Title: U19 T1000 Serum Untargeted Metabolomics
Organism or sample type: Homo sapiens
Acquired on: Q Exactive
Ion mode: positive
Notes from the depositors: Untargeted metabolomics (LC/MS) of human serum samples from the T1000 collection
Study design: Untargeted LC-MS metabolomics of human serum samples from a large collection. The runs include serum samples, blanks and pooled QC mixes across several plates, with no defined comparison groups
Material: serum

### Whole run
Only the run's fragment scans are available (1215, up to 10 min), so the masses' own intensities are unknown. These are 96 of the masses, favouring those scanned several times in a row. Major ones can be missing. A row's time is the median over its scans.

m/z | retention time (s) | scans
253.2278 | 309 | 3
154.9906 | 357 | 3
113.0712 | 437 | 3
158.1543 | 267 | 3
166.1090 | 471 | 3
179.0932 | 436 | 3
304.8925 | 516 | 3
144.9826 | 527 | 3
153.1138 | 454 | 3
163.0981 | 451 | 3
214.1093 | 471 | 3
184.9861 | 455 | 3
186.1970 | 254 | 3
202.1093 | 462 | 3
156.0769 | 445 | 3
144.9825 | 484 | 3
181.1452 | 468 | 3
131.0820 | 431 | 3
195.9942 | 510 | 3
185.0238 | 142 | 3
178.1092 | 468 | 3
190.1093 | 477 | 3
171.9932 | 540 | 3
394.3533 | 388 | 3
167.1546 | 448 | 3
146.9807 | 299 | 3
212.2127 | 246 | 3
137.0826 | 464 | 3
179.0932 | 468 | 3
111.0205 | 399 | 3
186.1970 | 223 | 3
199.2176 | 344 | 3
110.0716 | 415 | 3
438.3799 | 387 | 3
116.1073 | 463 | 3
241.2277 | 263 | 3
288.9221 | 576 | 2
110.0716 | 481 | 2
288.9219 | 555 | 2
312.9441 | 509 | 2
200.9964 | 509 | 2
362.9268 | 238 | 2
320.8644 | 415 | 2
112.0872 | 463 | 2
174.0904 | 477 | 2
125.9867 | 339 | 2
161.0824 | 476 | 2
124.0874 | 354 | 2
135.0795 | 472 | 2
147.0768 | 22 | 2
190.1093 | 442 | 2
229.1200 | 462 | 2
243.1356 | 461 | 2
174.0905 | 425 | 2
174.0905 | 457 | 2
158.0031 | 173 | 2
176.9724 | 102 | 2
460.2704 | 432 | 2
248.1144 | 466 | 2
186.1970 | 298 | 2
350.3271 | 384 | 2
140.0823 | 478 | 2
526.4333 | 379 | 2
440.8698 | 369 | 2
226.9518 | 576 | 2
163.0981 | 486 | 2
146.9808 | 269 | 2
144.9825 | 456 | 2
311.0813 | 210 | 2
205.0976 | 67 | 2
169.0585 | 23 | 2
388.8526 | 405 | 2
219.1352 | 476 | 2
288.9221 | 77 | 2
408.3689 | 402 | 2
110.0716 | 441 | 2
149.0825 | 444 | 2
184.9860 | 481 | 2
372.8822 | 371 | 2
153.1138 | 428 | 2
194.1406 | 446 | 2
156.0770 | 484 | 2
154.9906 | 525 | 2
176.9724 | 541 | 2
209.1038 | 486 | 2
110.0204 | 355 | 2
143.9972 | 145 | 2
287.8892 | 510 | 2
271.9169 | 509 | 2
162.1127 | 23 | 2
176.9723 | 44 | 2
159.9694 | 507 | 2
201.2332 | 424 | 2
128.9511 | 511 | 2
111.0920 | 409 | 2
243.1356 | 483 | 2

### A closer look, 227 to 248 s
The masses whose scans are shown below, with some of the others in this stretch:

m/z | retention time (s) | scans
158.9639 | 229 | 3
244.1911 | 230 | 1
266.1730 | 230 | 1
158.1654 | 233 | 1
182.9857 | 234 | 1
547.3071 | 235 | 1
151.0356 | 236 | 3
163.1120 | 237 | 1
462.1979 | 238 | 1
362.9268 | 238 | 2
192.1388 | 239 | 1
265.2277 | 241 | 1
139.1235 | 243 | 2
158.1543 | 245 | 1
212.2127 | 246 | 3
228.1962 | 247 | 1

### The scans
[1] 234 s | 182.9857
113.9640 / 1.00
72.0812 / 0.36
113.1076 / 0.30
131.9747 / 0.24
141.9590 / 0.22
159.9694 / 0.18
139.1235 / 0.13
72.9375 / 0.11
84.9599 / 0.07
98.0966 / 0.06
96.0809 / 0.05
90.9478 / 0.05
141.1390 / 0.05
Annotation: Reads as inorganic or metal-containing ion.

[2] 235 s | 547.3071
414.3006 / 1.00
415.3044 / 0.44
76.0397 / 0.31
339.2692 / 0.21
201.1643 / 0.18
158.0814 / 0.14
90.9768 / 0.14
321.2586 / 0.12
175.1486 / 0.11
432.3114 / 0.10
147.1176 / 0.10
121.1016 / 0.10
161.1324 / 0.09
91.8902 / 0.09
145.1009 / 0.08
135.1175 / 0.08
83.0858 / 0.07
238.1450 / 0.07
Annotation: Ion formula probably C26H47N2O8S+.

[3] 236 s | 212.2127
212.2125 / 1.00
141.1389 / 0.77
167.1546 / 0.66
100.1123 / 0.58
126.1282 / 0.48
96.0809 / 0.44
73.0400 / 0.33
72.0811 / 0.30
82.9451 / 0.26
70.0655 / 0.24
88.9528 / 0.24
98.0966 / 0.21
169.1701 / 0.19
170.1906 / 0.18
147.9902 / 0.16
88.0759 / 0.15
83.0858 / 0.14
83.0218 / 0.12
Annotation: Ion C12H26N3+, likely [M+H]+ of C12H25N3; structure open.
Peak assignments:
- 70.0655 C4H8N+
- 72.0811 C4H10N+
- 83.0858 C6H11+
- 96.0809 C6H10N+
- 98.0966 C6H12N+
- 100.1123 C6H14N+
- 126.1282 C8H16N+
- 141.1389 C8H17N2+
- 167.1546 C10H19N2+
- 169.1701 C10H21N2+
- 170.1906 C11H24N+
- 212.2125 precursor

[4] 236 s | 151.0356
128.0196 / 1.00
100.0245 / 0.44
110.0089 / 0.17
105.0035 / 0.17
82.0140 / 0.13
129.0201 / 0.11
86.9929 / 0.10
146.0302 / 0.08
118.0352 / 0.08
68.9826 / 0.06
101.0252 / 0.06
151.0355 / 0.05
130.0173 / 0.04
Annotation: Probably not a sample metabolite as such: magnesium adduct ion, MgC5H7N2O2+.

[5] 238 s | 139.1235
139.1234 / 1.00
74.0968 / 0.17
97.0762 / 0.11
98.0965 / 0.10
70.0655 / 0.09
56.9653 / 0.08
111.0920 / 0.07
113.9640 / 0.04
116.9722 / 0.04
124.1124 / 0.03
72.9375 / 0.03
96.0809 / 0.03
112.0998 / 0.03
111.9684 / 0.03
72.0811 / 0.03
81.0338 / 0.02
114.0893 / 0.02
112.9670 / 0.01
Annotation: Ion formula probably C8H15N2+. This spectrum alone may not be enough to confirm it.
Peak assignments:
- 70.0655 C4H8N+
- 72.0811 C4H10N+
- 74.0968 C4H12N+
- 96.0809 C6H10N+
- 97.0762 C5H9N2+
- 98.0965 C6H12N+
- 111.0920 C6H11N2+
- 139.1234 precursor

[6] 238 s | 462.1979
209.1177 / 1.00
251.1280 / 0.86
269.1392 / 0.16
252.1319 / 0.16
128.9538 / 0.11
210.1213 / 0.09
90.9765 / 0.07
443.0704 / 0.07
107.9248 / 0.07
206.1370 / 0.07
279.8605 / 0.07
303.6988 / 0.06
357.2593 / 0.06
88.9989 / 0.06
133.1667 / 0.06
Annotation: Ion formula probably C20H32NO11+. This scan alone may not settle the call.
Peak assignments:
- 209.1177 C12H17O3+
- 251.1280 C14H19O4+
- 269.1392 C14H21O5+

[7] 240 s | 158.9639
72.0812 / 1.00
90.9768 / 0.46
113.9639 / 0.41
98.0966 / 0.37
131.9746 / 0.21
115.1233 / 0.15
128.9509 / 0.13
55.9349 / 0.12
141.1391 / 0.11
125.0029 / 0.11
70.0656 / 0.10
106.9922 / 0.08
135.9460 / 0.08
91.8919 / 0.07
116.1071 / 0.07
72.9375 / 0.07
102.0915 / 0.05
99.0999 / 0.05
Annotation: Reads as salt cluster ion. This scan alone may not settle the call.

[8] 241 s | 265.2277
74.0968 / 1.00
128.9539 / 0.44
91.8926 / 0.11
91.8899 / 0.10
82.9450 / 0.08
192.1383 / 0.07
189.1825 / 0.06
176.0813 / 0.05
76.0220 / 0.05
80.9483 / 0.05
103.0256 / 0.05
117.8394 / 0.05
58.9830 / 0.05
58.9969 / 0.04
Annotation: Ion formula probably C16H29N2O+. This ion alone may not settle the call.
Peak assignments:
- 74.0968 C4H12N+
- 192.1383 C12H18NO+

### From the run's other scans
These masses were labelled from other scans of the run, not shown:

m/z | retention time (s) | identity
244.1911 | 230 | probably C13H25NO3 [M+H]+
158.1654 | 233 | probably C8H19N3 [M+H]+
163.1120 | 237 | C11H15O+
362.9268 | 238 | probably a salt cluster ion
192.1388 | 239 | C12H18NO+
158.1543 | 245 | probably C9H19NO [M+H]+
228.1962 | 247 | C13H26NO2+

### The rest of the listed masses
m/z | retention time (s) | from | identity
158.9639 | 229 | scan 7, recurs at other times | probably a salt cluster ion (perhaps background, or a peak's tail)
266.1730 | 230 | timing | probably [M+Na]+ of the molecule that gives 244.1911 (C13H25NO3)
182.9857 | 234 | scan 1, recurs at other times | probably an inorganic or metal-containing ion (perhaps background, or a peak's tail)
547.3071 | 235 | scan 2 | tentatively C26H47N2O8S+
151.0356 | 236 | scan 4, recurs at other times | probably a magnesium adduct ion (perhaps background, or a peak's tail)
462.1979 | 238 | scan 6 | tentatively C20H32NO11+
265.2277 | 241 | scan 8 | tentatively C16H29N2O+
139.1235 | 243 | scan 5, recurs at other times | tentatively C8H15N2+ (perhaps background, or a peak's tail)
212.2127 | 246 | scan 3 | probably C12H25N3 [M+H]+

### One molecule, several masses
- At 230 s, 2 masses probably come from one molecule, C13H25NO3: 244.1911 [M+H]+ and 266.1730 [M+Na]+.